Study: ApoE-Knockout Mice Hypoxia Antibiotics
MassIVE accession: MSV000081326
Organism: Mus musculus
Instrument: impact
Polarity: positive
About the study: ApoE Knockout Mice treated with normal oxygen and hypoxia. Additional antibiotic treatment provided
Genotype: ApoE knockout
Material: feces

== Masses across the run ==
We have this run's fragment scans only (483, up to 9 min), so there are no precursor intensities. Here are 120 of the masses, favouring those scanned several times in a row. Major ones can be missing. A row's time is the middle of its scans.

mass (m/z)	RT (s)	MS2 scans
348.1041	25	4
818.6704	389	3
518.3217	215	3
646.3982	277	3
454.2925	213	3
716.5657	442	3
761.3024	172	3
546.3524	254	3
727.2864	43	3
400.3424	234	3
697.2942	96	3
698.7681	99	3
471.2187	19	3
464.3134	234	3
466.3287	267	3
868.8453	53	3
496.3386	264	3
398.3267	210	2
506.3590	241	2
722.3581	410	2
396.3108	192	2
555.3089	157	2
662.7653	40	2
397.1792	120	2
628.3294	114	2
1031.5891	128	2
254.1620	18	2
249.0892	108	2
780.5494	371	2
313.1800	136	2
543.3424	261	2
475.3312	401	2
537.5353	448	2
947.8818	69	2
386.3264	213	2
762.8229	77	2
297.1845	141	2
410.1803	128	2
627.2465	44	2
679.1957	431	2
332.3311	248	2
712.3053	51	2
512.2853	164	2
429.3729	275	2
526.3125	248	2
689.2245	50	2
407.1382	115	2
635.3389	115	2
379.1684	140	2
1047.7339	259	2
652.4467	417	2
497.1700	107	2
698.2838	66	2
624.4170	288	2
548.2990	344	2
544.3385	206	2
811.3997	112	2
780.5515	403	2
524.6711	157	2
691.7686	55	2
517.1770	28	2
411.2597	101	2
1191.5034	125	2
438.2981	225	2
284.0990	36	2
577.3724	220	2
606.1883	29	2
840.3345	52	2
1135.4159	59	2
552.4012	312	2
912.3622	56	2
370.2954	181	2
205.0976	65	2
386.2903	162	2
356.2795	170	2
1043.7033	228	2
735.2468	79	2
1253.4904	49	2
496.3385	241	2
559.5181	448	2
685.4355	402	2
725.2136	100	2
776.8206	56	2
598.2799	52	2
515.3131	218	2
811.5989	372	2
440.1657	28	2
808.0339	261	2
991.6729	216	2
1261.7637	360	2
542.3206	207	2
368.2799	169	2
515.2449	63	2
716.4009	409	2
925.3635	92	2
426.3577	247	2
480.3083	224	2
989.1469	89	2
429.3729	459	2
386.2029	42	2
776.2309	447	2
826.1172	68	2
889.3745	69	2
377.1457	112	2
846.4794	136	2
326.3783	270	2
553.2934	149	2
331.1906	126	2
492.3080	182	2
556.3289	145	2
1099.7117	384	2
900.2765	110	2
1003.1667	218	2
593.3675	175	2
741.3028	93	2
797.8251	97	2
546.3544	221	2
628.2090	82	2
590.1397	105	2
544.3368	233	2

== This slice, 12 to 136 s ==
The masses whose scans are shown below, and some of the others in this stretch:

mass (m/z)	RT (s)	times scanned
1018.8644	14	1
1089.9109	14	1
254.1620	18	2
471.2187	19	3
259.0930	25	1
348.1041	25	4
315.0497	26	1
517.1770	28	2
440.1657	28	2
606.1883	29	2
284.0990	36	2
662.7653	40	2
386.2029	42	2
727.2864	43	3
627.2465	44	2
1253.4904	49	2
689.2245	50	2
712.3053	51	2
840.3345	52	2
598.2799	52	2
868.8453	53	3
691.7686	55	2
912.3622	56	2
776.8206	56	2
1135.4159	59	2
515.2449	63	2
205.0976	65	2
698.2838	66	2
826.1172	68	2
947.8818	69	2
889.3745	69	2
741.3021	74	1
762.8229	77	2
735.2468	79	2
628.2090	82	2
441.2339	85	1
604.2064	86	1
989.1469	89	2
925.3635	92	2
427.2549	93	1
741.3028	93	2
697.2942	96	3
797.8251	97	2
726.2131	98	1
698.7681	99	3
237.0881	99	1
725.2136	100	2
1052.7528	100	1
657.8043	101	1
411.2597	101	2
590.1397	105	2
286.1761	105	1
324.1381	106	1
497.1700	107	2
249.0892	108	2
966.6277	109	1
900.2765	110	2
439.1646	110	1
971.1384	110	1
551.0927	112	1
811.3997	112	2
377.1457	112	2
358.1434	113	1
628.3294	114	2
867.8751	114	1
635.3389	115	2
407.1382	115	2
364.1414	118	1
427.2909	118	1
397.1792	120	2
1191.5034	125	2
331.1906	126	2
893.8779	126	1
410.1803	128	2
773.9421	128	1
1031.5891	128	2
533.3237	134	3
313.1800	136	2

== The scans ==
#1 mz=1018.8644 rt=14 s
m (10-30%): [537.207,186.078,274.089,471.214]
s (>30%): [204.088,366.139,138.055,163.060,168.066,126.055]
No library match. No confident formula. Small ions: 138.055 C7H8NO2+, 126.055 C6H8NO2+.

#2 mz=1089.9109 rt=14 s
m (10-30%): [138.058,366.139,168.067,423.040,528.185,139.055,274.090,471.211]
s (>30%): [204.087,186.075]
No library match. No confident formula.

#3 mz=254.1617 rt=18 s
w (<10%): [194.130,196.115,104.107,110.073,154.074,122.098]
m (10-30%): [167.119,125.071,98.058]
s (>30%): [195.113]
[M+H]+ of C11H19N5O2; a weak lead is Verpacamide A, NC(N)=NCCCC1NC(=O)C2CCCN2C1=O or something close to it. Class: Carboxylic acids and derivatives.
Peak assignments: 104.107: C5H14NO+; 125.071: C6H9N2O+; 167.119: C9H15N2O+ (C2H5N3O lost); 194.130: C10H16N3O+ (CH4N2O lost); 195.113: C10H15N2O2+ (CH5N3 lost)

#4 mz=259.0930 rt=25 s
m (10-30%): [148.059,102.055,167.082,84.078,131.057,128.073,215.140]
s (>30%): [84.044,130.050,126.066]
Tentative composition C10H15N2O6+.
Peak assignments: 84.044: C4H6NO+; 102.055: C4H8NO2+; 130.050: C5H8NO3+; 167.082: C8H11N2O2+ (C2H4O4 lost)

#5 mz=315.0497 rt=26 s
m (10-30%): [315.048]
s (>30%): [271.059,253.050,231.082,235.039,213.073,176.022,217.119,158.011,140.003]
Tentative composition C16H11O7+. A better scan would help confirm this. Some main peaks are unassigned, so the spectrum may be mixed.

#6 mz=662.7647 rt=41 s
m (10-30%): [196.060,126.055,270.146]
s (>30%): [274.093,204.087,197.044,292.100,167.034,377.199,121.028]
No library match. No confident formula.

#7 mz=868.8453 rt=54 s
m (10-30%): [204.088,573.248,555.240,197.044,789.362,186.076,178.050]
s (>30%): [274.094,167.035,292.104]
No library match. No confident formula.

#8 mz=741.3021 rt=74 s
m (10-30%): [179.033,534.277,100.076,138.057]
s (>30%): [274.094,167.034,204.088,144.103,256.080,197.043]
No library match. No confident formula. Small ions: 144.103 C7H14NO2+, 100.076 C5H10NO+.

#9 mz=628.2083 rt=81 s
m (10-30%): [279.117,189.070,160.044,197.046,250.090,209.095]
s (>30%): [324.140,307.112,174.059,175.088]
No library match. No confident formula.

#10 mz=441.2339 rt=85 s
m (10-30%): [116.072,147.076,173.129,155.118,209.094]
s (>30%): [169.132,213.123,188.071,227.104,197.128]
Tentative composition C20H33N4O7+. A better scan would help confirm this.
Peak assignments: 147.076: C5H11N2O3+; 155.118: C8H15N2O+; 169.132: C9H17N2O+; 173.129: C8H17N2O2+; 188.071: C11H10NO2+; 197.128: C10H17N2O2+; 209.094: C13H11N3+•; 213.123: C10H17N2O3+; 227.104: C13H13N3O+•

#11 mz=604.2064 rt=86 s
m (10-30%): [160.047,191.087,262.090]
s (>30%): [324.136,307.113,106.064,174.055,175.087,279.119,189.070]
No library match. No confident formula.

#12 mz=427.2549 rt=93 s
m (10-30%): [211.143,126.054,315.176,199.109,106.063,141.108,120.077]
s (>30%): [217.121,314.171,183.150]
Ion C20H35N4O6+, likely [M+H]+ of C20H34N4O6; structure open. A better scan would help confirm this.
Peak assignments: 120.077: C3H10N3O2+; 126.054: C6H8NO2+; 183.150: C10H19N2O+; 199.109: C9H15N2O3+; 211.143: C11H19N2O2+; 314.171: C14H24N3O5+

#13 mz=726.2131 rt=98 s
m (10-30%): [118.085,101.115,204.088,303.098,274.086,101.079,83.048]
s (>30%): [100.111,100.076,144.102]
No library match. No confident formula. Small ions: 144.102 C7H14NO2+, 118.085 C5H12NO2+, 100.111 C6H14N+.

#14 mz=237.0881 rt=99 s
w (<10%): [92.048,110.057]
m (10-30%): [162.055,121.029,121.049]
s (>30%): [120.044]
[M+H]+ of C11H12N2O4, probably 2-[(4-acetamidobenzoyl)amino]acetic acid, CC(=O)Nc1ccc(C(=O)NCC(=O)O)cc1.
Peak assignments: 120.044: C7H6NO+; 121.029: C7H5O2+; 162.055: C9H8NO2+ (piece *C(=O)c1ccc(NC(C)=O)cc1)
Chance of each structure for C11H12N2O4 [M+H]+: 0.74 2-[(4-acetamidobenzoyl)amino]acetic acid, CC(=O)Nc1ccc(C(=O)NCC(=O)O)cc1; 0.26 not listed

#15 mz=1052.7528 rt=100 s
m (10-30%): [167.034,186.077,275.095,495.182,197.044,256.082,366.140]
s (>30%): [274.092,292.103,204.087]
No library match. No confident formula.

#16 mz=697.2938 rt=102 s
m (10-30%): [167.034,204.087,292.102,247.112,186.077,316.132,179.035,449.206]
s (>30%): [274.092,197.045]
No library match. No confident formula.

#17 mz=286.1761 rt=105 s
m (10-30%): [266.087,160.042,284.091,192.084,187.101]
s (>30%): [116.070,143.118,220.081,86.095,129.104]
Tentative composition C13H24N3O4+. A better scan would help confirm this. Some main peaks are unassigned, so the spectrum may be mixed.

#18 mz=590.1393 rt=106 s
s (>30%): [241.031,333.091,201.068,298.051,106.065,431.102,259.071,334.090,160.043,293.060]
Ion C22H32N5O8S3+, likely [M+H]+ of C22H31N5O8S3; structure open.
Peak assignments: 106.065: C7H8N+; 160.043: C6H10NO2S+
Chance of each structure for C22H31N5O8S3 [M+H]+: 0.21 CC1(C)SC(C(NC(=O)C(N)c2ccccc2)C(=O)NC(CSSCC(N)C(=O)O)C(=O)O)NC1C(=O)O (in silico); 0.79 not listed

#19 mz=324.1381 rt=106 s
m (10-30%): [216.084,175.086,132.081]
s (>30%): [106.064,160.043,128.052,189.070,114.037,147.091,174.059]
[M+H]+ of C15H21N3O3S, probably CC1(C)SC(CNC(=O)C(N)c2ccccc2)NC1C(=O)O.
Peak assignments: 106.064: C7H8N+ (piece *C(N)c1ccccc1); 114.037: C5H8NS+; 128.052: C6H10NS+; 132.081: C9H10N+; 147.091: C9H11N2+; 160.043: C6H10NO2S+ (piece *C1NC(C(=O)O)C(C)(C)S1); 174.059: C7H12NO2S+ (piece *CC1NC(C(=O)O)C(C)(C)S1); 175.086: C10H11N2O+; 189.070: C7H13N2O2S+ (piece *NCC1NC(C(=O)O)C(C)(C)S1); 216.084: C13H14NS+
Chance of each structure for C15H21N3O3S [M+H]+: 0.77 CC1(C)SC(CNC(=O)C(N)c2ccccc2)NC1C(=O)O; 0.23 not listed

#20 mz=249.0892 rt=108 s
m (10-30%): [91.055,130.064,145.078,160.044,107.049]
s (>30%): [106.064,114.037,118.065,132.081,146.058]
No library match. No confident formula. Small ions: 132.081 C9H10N+, 118.065 C8H8N+, 91.055 C7H7+.

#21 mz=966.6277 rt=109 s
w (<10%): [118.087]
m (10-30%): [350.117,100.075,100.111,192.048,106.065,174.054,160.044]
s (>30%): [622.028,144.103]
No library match. No confident formula. Small ions: 144.103 C7H14NO2+, 118.087 C5H12NO2+, 106.065 C7H8N+, 100.111 C6H14N+.

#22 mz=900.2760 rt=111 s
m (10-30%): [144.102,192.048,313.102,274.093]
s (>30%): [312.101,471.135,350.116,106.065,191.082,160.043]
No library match. No confident formula. Small ions: 106.065 C7H8N+.

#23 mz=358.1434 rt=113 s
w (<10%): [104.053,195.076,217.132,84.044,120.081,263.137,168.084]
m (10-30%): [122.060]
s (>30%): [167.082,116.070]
Ion C15H24N3O5S+, likely [M+H]+ of C15H23N3O5S; structure open.
Peak assignments: 84.044: C4H6NO+; 104.053: C4H10NS+; 116.070: C5H10NO2+; 120.081: C8H10N+; 122.060: C7H8NO+; 167.082: C8H11N2O2+; 195.076: C9H11N2O3+
Chance of each structure: 0.20 CSCCC(NC(=O)C1CCC(=O)N1)C(=O)N1CCCC1C(=O)O as [M+H]+ (in silico); 0.04 Glu-Met-Pro, CSCCC(NC(=O)C(N)CCC(=O)O)C(=O)N1CCCC1C(=O)O as [M+H-H2O]+; 0.76 not listed

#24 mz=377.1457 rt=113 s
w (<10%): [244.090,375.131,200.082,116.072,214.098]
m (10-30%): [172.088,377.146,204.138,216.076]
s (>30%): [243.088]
[M+H]+ of C17H20N4O6; best candidate, uncertain: Riboflavin, Cc1cc2nc3c(=O)[nH]c(=O)nc-3n(CC(O)C(O)C(O)CO)c2cc1C. Class: Pteridines and derivatives.
Peak assignments: 172.088: C12H12O+•; 200.082: C11H10N3O+; 204.138: C13H18NO+; 214.098: C12H12N3O+; 216.076: C11H10N3O2+; 243.088: C12H11N4O2+; 377.146: C17H21N4O6+ precursor
Chance of each structure for C17H20N4O6 [M+H]+: 0.69 Riboflavin, Cc1cc2nc3c(=O)[nH]c(=O)nc-3n(CC(O)C(O)C(O)CO)c2cc1C; 0.08 Cc1cc2nc(-c3nnco3)c(=O)n(CC(O)C(O)C(O)CO)c2cc1C; 0.05 Cc1cc2nc3[nH]c(=O)n(CC(O)C(O)C(O)CO)c(=O)c3nc2cc1C; 0.05 Cc1cccc2c1nc1c(=O)n(C)c(=O)nc-1n2CC(O)C(O)C(O)CO; 0.13 not listed

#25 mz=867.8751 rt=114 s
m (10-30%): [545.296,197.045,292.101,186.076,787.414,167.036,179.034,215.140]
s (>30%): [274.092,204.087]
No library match. No confident formula.

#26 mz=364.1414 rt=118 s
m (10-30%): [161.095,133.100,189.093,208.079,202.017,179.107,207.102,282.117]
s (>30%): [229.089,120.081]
Ion C15H26NO7S+, likely [M+H]+ of C15H25NO7S; structure open.
Peak assignments: 120.081: C8H10N+; 133.100: C10H13+; 161.095: C11H13O+; 179.107: C11H15O2+; 202.017: C7H8NO4S+; 207.102: C12H15O3+; 229.089: C11H17O3S+; 282.117: C14H20NO3S+
Chance of each structure for C15H25NO7S [M+H]+: 0.12 NC(CSC(CC(=O)CCCCCCCC(=O)O)C(=O)O)C(=O)O (in silico); 0.03 NC(CSC(CC(=O)O)C(=O)CCCCCCCC(=O)O)C(=O)O (in silico); 0.85 not listed

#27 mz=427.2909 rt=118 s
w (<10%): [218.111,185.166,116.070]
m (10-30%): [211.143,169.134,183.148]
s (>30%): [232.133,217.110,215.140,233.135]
Ion C21H39N4O5+, likely [M+H]+ of C21H38N4O5; structure open. A better scan would help confirm this.
Peak assignments: 116.070: C5H10NO2+; 169.134: C9H17N2O+; 183.148: C10H19N2O+; 185.166: C10H21N2O+; 211.143: C11H19N2O2+; 215.140: C10H19N2O3+; 217.110: C13H15NO2+•; 232.133: C14H18NO2+
Chance of each structure for C21H38N4O5 [M+H]+: 0.04 CC(C)CC(NC(=O)C(N)C(C)C)C(=O)N1CCCC1C(=O)NC(C(=O)O)C(C)C; 0.03 CCC(C)C(NC(=O)C(N)C(C)C)C(=O)N1CCCC1C(=O)NC(C(=O)O)C(C)C (in silico); 0.03 CC(C)CC(N)C(=O)NC(C(=O)N1CCCC1C(=O)NC(C(=O)O)C(C)C)C(C)C (in silico); 0.90 not listed

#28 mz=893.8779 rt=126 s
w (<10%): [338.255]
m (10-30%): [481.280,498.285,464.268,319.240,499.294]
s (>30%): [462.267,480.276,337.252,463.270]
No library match. No confident formula.

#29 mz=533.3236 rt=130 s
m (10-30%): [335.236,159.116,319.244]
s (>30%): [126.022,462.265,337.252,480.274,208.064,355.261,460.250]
[M+NH4]+ of C26H45NO7S; probably taurohyocholic acid, CC(CCC(=O)NCCS(=O)(=O)O)C1CCC2C3C(O)C(O)C4CC(O)CCC4(C)C3CCC12C or a near isomer. Class: Steroids and steroid derivatives.
Peak assignments: 126.022: C2H8NO3S+; 159.116: C12H15+; 208.064: C7H14NO4S+; 460.250: C23H40O7S+•; 462.265: C26H40NO4S+; 480.274: C26H42NO5S+ (2 H2O + NH3 lost)
Chance of each structure for C26H45NO7S [M+NH4]+: 0.40 taurohyocholic acid, CC(CCC(=O)NCCS(=O)(=O)O)C1CCC2C3C(O)C(O)C4CC(O)CCC4(C)C3CCC12C; 0.13 CC(CCC(=O)NCCS(=O)(=O)O)C1CCC2C3(O)CCC4CC(O)CCC4(C)C3CC(O)C12C; 0.08 CC(CCC(=O)NCCS(=O)(=O)O)C1CCC2(O)C3C(O)CC4CC(O)CCC4(C)C3CCC12C; 0.06 CC(CCC(=O)NCCS(=O)(=O)O)C1CCC2C3C(O)CC4CC(O)CCC4(C)C3(O)CCC12C; 0.33 not listed

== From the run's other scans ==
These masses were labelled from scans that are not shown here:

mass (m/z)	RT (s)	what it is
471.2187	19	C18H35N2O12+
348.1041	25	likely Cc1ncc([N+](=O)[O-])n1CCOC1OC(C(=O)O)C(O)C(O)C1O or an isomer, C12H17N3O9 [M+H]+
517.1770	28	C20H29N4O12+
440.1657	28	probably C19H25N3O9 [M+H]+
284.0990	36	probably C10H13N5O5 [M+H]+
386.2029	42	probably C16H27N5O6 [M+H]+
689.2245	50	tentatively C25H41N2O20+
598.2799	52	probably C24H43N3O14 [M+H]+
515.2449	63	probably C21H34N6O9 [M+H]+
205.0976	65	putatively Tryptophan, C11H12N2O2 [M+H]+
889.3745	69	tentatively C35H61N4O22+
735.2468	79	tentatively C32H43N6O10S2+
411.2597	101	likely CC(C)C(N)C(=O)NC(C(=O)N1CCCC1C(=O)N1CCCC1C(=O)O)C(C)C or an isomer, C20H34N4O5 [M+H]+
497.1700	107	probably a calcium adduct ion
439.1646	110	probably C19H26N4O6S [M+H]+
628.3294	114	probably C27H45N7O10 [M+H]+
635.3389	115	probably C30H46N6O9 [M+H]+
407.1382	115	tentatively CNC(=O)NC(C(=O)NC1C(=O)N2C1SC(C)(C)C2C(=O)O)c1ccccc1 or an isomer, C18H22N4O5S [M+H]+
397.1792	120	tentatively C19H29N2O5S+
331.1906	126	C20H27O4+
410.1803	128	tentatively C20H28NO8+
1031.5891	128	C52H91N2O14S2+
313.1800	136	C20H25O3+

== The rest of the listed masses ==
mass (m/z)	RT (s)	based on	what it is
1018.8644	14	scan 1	unlabelled
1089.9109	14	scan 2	unlabelled
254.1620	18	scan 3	tentatively Verpacamide A or an isomer, C11H19N5O2 [M+H]+
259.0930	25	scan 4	tentatively C10H15N2O6+
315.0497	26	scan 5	tentatively C16H11O7+ (the spectrum may be mixed)
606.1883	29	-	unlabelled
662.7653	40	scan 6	unlabelled
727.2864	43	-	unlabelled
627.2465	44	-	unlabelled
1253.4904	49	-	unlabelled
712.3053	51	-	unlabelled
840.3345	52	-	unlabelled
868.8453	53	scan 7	unlabelled
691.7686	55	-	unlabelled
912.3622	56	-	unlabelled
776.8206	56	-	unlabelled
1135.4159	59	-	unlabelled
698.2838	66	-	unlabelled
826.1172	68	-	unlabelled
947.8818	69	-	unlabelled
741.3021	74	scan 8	unlabelled
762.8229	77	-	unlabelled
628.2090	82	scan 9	unlabelled
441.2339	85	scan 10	tentatively C20H33N4O7+
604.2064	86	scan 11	unlabelled
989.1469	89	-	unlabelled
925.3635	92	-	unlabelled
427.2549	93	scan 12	probably C20H34N4O6 [M+H]+
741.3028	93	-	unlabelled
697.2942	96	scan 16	unlabelled
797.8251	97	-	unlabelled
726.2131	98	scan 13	unlabelled
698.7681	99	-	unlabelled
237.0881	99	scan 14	likely 2-[(4-acetamidobenzoyl)amino]acetic acid, C11H12N2O4 [M+H]+
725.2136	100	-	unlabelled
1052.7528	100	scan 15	unlabelled
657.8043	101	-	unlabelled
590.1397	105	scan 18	probably C22H31N5O8S3 [M+H]+
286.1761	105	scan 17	tentatively C13H24N3O4+ (the spectrum may be mixed)
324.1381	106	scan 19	likely CC1(C)SC(CNC(=O)C(N)c2ccccc2)NC1C(=O)O, C15H21N3O3S [M+H]+
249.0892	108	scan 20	unlabelled
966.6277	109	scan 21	unlabelled
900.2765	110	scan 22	unlabelled
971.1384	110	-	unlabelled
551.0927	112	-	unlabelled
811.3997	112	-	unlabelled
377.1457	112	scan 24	tentatively Riboflavin, C17H20N4O6 [M+H]+
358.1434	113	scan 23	probably C15H23N3O5S [M+H]+
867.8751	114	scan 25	unlabelled
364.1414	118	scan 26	probably C15H25NO7S [M+H]+
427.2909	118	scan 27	probably C21H38N4O5 [M+H]+
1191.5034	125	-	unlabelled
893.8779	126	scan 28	unlabelled
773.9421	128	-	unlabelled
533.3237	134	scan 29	likely taurohyocholic acid or an isomer, C26H45NO7S [M+NH4]+